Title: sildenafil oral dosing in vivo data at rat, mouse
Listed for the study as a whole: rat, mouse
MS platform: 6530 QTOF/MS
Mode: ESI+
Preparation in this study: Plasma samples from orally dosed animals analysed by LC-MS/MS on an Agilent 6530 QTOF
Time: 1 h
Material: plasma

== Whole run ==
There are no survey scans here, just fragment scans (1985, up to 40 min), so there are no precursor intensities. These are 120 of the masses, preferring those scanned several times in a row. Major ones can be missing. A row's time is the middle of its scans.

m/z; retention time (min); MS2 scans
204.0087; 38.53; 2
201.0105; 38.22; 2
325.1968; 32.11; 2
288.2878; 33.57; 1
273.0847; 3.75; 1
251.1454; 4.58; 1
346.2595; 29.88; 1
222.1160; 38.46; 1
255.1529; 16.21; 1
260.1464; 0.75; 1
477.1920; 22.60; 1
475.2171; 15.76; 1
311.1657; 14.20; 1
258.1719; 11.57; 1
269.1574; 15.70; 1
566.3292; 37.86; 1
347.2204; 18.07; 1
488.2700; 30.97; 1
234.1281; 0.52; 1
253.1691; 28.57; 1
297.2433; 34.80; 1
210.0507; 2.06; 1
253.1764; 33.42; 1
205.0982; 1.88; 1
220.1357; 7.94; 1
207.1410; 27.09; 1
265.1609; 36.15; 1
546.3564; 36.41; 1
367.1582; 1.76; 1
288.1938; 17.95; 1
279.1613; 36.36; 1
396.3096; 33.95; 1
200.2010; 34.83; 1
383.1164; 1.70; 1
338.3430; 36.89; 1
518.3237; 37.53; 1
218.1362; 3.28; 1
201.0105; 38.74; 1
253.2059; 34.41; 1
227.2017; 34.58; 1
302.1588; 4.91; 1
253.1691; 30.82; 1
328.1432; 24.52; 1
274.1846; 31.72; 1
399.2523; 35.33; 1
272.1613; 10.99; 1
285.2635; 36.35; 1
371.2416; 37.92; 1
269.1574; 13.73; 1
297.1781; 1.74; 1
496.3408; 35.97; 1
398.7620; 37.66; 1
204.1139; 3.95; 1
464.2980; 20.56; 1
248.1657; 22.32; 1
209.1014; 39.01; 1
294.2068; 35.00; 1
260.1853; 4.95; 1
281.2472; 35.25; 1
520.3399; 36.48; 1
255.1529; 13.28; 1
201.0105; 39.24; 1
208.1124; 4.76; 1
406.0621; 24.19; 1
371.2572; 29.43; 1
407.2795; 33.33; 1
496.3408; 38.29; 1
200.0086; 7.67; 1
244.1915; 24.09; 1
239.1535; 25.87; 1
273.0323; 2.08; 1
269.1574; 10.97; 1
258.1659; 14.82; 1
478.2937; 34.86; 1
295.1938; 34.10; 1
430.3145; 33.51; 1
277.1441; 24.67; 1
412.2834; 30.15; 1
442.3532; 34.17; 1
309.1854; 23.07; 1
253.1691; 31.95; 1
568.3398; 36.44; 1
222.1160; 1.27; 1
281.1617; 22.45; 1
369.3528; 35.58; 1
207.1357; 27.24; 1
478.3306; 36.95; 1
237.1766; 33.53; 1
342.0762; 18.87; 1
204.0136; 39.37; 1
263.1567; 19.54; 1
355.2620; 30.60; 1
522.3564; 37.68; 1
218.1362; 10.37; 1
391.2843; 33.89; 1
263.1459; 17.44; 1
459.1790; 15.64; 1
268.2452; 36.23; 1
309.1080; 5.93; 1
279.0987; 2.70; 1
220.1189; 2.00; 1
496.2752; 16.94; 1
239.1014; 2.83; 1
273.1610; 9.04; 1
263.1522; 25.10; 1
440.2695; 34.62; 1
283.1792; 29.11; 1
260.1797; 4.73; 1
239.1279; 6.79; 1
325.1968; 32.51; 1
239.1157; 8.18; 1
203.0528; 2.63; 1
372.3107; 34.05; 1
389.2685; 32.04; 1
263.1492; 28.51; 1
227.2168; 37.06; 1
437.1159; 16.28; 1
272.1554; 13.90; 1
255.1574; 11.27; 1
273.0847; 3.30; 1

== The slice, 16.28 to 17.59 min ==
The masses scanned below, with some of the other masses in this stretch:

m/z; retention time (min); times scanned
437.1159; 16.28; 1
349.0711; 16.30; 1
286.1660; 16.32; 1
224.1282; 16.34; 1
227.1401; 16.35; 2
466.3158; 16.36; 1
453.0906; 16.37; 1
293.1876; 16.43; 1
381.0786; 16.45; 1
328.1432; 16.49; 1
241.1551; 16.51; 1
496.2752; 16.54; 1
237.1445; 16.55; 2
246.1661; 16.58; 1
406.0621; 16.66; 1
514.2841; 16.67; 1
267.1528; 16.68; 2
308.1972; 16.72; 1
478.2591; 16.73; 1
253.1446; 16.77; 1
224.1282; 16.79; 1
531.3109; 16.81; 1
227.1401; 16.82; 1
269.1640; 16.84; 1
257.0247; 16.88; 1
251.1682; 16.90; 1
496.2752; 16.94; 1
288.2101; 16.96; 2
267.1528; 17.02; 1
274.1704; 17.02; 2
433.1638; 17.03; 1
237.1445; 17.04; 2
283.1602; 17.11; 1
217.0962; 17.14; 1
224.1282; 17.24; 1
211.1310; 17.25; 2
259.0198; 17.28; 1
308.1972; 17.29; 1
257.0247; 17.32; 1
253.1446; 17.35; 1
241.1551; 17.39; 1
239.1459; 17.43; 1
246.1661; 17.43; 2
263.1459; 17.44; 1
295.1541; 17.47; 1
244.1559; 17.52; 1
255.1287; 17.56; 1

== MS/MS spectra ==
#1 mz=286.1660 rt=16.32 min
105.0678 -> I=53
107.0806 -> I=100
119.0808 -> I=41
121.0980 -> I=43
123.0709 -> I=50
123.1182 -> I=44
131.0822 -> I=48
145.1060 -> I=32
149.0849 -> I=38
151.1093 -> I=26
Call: No confident formula. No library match.

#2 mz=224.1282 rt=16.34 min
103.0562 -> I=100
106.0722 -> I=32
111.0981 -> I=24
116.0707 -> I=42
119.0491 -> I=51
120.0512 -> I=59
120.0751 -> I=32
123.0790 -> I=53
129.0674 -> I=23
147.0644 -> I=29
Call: Ion formula C12H18NO3+; adduct and structure open. A better scan would help confirm this. Some main peaks are unassigned, so the spectrum may be mixed.

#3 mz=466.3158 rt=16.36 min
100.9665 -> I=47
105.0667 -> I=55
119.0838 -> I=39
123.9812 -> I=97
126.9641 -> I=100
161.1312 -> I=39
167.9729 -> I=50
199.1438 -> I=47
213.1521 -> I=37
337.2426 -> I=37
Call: Best ion formula, uncertain: C26H44NO6+. A better scan would help confirm this. Some main peaks are unassigned, so the spectrum may be mixed.

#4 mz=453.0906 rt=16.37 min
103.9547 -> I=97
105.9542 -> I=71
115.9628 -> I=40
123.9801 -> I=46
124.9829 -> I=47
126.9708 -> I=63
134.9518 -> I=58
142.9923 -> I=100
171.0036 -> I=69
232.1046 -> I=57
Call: Reads as inorganic or metal-containing ion.

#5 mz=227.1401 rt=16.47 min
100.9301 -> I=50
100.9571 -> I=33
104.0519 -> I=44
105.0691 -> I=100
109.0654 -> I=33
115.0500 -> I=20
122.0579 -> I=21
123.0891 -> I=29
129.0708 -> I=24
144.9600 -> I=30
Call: Small ions: 115.0500 C4H7N2O2+. No confident formula. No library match.

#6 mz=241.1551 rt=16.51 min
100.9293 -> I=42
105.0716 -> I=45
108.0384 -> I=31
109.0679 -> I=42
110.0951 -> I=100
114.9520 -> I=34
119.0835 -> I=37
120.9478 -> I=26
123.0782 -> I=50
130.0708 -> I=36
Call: Best ion formula, uncertain: C12H21N2O3+. Some main peaks are unassigned, so the spectrum may be mixed.

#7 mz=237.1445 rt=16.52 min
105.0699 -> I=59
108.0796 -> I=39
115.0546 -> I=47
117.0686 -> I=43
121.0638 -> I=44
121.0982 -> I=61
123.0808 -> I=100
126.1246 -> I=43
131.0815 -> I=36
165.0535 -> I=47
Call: Small ions: 131.0815 C5H11N2O2+. No confident formula. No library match.

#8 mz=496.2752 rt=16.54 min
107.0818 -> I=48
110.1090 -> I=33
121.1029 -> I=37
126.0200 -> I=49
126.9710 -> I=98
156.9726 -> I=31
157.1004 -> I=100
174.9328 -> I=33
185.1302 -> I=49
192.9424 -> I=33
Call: Best ion formula, uncertain: C26H42NO6S+. A better scan would help confirm this.

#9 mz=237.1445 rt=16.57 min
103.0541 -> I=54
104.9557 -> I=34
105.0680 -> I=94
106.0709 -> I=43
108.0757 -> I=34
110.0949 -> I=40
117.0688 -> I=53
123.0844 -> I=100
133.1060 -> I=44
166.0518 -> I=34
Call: No confident formula. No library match.

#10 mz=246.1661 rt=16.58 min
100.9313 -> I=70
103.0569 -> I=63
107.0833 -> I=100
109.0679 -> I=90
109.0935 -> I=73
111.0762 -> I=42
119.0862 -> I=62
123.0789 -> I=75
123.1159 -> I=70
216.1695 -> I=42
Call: No confident formula. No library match.

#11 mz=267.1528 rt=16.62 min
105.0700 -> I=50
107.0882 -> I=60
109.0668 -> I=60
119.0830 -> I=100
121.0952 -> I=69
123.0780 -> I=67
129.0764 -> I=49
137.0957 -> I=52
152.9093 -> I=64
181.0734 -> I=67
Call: Mass differences fit C6H10O4 to 121.0952. Small ions: 137.0957 C9H13O+, 105.0700 C8H9+. No confident formula. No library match.

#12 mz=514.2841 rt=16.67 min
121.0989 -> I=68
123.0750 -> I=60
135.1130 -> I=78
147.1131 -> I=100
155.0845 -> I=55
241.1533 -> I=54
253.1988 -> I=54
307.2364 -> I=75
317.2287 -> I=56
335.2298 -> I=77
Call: Ion formula C26H44NO7S+; adduct and structure open. A better scan would help confirm this.

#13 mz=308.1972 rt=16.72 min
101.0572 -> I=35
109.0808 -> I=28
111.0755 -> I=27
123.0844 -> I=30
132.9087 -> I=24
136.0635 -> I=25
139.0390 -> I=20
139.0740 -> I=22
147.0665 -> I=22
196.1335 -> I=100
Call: Best ion formula, uncertain: C16H26N3O3+. Some main peaks are unassigned, so the spectrum may be mixed.

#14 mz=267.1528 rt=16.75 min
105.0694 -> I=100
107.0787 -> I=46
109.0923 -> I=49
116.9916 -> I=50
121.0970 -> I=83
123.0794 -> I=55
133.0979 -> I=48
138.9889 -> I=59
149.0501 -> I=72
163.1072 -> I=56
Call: Small ions: 105.0694 C8H9+. No confident formula. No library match.

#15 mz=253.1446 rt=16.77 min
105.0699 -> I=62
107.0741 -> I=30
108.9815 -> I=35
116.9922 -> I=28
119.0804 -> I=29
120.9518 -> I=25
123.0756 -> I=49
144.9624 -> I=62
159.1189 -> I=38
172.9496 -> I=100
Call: Small ions: 105.0699 C8H9+. No confident formula. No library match.

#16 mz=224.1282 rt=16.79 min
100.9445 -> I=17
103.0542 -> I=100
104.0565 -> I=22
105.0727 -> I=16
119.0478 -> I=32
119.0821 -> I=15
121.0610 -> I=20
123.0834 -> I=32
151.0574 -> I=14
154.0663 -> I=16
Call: Best ion formula, uncertain: C12H18NO3+. Some main peaks are unassigned, so the spectrum may be mixed.

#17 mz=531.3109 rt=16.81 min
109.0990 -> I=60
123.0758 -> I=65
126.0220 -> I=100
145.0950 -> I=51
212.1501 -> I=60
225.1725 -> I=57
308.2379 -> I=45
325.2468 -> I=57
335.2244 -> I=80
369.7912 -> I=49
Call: Best ion formula, uncertain: C26H47N2O7S+. A better scan would help confirm this.

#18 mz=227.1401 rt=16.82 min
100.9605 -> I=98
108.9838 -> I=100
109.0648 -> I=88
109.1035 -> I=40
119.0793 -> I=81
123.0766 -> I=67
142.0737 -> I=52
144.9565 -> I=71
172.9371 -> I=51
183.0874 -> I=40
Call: Small ions: 109.0648 C7H9O+. No confident formula. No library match.

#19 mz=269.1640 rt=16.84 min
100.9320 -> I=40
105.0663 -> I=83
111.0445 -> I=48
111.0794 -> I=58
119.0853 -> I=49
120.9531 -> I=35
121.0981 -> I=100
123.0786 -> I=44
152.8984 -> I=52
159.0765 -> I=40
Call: Small ions: 119.0853 C9H11+, 105.0663 C3H9N2O2+. No confident formula. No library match.

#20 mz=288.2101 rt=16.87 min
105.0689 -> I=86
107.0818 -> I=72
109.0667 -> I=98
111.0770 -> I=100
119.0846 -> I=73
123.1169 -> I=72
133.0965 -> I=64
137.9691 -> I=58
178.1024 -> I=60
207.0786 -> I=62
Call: Small ions: 123.1169 C9H15+. No confident formula. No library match.

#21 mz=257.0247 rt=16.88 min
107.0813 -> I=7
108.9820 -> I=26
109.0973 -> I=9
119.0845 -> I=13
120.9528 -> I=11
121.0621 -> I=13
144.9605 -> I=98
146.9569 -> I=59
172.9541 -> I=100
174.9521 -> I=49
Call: Reads as inorganic or metal-containing ion.

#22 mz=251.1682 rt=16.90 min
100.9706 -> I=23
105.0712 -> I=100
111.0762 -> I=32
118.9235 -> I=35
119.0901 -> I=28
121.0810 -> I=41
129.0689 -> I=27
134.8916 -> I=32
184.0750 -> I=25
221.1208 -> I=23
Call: No confident formula. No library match.

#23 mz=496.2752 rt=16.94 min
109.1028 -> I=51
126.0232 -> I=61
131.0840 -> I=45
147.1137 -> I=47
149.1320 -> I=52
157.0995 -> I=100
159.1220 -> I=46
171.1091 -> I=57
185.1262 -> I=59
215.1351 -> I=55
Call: Ion formula C26H42NO6S+; adduct and structure open. A better scan would help confirm this.

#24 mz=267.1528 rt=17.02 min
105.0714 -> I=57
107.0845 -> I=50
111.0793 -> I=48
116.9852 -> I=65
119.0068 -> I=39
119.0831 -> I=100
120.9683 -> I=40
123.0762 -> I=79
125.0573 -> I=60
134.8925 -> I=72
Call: No confident formula. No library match.

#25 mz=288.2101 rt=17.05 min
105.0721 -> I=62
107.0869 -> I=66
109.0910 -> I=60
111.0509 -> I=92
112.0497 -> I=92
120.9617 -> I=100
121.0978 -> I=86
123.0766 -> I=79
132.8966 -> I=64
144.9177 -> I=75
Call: No confident formula. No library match.

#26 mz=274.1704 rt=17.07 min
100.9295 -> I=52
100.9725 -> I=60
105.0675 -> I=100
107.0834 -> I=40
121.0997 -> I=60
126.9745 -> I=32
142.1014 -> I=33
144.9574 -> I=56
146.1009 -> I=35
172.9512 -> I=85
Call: No confident formula. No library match.

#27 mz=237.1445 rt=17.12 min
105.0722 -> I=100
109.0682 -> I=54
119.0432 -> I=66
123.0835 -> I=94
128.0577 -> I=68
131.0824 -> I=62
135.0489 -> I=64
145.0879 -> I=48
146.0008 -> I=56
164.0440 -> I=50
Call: No confident formula. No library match.

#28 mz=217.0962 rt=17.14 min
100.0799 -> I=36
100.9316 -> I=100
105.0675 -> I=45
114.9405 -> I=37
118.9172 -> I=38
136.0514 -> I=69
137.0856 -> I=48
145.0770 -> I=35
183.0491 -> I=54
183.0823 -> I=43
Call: No confident formula. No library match.

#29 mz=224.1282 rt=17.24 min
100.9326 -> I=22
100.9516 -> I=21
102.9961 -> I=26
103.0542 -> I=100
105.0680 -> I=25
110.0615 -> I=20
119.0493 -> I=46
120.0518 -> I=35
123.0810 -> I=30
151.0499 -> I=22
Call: Best ion formula, uncertain: C12H18NO3+. Some main peaks are unassigned, so the spectrum may be mixed.

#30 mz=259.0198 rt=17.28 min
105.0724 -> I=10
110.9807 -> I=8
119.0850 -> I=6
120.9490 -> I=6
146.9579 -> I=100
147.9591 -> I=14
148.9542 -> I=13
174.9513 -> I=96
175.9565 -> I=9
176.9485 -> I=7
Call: Reads as inorganic or metal-containing ion.

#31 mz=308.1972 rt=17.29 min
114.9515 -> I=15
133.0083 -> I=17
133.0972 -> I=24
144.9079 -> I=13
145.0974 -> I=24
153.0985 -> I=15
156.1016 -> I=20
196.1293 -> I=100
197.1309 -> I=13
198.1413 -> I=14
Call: Small ions: 156.1016 C8H14NO2+, 145.0974 C6H13N2O2+, 133.0972 C5H13N2O2+. No confident formula. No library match.

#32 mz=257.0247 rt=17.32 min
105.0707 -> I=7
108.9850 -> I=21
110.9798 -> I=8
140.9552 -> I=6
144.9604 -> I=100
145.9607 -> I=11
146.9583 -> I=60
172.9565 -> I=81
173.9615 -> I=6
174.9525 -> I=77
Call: Reads as inorganic or metal-containing ion.

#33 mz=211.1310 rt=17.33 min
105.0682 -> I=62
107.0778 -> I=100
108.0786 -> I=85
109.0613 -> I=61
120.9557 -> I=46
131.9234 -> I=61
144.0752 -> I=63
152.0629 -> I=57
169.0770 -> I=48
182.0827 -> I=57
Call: No confident formula. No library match.

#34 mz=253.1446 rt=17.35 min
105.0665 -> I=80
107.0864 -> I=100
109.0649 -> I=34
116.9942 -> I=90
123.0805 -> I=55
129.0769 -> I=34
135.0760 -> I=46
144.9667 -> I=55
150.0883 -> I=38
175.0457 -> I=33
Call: Mass differences fit C6H10O4 to 107.0864. Small ions: 109.0649 C7H9O+. No confident formula. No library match.

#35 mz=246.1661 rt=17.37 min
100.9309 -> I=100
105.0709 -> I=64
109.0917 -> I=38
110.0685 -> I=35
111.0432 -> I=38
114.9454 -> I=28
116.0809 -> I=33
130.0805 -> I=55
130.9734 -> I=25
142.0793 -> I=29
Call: No confident formula. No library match.

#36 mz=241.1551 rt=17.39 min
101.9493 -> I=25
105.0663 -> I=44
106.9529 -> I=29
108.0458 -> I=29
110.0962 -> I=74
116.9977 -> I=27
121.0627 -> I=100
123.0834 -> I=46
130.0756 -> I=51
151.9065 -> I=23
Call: Best ion formula, uncertain: C12H21N2O3+. Some main peaks are unassigned, so the spectrum may be mixed.

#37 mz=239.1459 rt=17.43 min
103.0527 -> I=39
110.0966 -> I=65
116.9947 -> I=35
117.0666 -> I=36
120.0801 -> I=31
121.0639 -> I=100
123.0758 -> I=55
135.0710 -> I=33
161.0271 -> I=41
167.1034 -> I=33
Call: No confident formula. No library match.

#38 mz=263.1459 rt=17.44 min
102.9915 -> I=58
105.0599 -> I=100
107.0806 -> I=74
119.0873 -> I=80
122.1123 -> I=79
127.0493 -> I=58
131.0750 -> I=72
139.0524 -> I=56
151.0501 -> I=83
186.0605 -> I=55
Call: No confident formula. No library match.

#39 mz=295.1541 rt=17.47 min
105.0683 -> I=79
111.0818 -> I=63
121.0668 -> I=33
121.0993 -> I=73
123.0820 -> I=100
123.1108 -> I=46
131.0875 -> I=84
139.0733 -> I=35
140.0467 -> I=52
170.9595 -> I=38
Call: Best ion formula, uncertain: C16H23O5+. This spectrum alone may not be enough to confirm it. Some main peaks are unassigned, so the spectrum may be mixed.

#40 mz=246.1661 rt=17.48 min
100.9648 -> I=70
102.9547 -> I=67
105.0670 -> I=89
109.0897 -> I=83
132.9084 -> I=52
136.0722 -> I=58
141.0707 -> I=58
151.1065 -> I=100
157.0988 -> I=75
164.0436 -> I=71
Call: No confident formula. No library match.

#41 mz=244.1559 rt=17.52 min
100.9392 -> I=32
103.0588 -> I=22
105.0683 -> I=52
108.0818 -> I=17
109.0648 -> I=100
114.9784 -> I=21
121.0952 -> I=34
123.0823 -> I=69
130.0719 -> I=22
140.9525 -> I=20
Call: Small ions: 109.0648 C7H9O+. No confident formula. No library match.

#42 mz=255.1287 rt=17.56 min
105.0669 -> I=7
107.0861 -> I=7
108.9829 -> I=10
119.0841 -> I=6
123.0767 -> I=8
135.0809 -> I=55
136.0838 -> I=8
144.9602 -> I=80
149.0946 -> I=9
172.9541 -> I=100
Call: No confident formula. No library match.

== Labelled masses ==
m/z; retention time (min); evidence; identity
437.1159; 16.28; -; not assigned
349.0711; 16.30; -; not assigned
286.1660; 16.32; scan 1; not assigned
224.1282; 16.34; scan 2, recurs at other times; probably C12H18NO3+ (the spectrum may be mixed) (perhaps background, or a peak's tail)
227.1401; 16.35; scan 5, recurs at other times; not assigned (perhaps background, or a peak's tail)
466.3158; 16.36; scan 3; tentatively C26H44NO6+ (the spectrum may be mixed)
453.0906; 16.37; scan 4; probably an inorganic or metal-containing ion
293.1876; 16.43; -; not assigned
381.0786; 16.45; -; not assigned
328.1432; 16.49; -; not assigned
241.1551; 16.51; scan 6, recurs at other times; tentatively C12H21N2O3+ (the spectrum may be mixed) (perhaps background, or a peak's tail)
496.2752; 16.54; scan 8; tentatively C26H42NO6S+
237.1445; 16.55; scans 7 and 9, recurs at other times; not assigned (perhaps background, or a peak's tail)
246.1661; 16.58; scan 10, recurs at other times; not assigned (perhaps background, or a peak's tail)
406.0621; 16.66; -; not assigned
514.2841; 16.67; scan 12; probably C26H44NO7S+
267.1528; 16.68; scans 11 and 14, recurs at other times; not assigned (perhaps background, or a peak's tail)
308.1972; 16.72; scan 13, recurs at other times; tentatively C16H26N3O3+ (the spectrum may be mixed) (perhaps background, or a peak's tail)
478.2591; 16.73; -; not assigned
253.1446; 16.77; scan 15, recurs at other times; not assigned (perhaps background, or a peak's tail)
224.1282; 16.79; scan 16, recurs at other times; tentatively C12H18NO3+ (the spectrum may be mixed) (perhaps background, or a peak's tail)
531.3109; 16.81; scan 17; tentatively C26H47N2O7S+
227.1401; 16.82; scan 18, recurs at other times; not assigned (perhaps background, or a peak's tail)
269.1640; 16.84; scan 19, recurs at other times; not assigned (perhaps background, or a peak's tail)
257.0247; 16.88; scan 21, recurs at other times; probably an inorganic or metal-containing ion (perhaps background, or a peak's tail)
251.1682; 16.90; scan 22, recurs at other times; not assigned (perhaps background, or a peak's tail)
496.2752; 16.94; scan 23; probably C26H42NO6S+
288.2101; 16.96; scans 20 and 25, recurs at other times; not assigned (perhaps background, or a peak's tail)
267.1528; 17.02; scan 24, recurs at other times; not assigned (perhaps background, or a peak's tail)
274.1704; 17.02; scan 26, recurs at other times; not assigned (perhaps background, or a peak's tail)
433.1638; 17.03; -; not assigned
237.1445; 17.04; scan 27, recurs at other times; not assigned (perhaps background, or a peak's tail)
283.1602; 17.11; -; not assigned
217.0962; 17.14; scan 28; not assigned
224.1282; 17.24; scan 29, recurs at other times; tentatively C12H18NO3+ (the spectrum may be mixed) (perhaps background, or a peak's tail)
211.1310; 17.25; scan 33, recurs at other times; not assigned (perhaps background, or a peak's tail)
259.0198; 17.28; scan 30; probably an inorganic or metal-containing ion
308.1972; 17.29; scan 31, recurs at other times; not assigned (perhaps background, or a peak's tail)
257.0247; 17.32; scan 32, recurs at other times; probably an inorganic or metal-containing ion (perhaps background, or a peak's tail)
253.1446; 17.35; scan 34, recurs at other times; not assigned (perhaps background, or a peak's tail)
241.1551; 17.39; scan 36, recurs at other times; tentatively C12H21N2O3+ (the spectrum may be mixed) (perhaps background, or a peak's tail)
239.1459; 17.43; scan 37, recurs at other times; not assigned (perhaps background, or a peak's tail)
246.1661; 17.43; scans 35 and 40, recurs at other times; not assigned (perhaps background, or a peak's tail)
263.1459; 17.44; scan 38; not assigned
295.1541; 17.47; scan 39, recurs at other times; tentatively C16H23O5+ (the spectrum may be mixed) (perhaps background, or a peak's tail)
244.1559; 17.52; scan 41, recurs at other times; not assigned (perhaps background, or a peak's tail)
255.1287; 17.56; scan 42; not assigned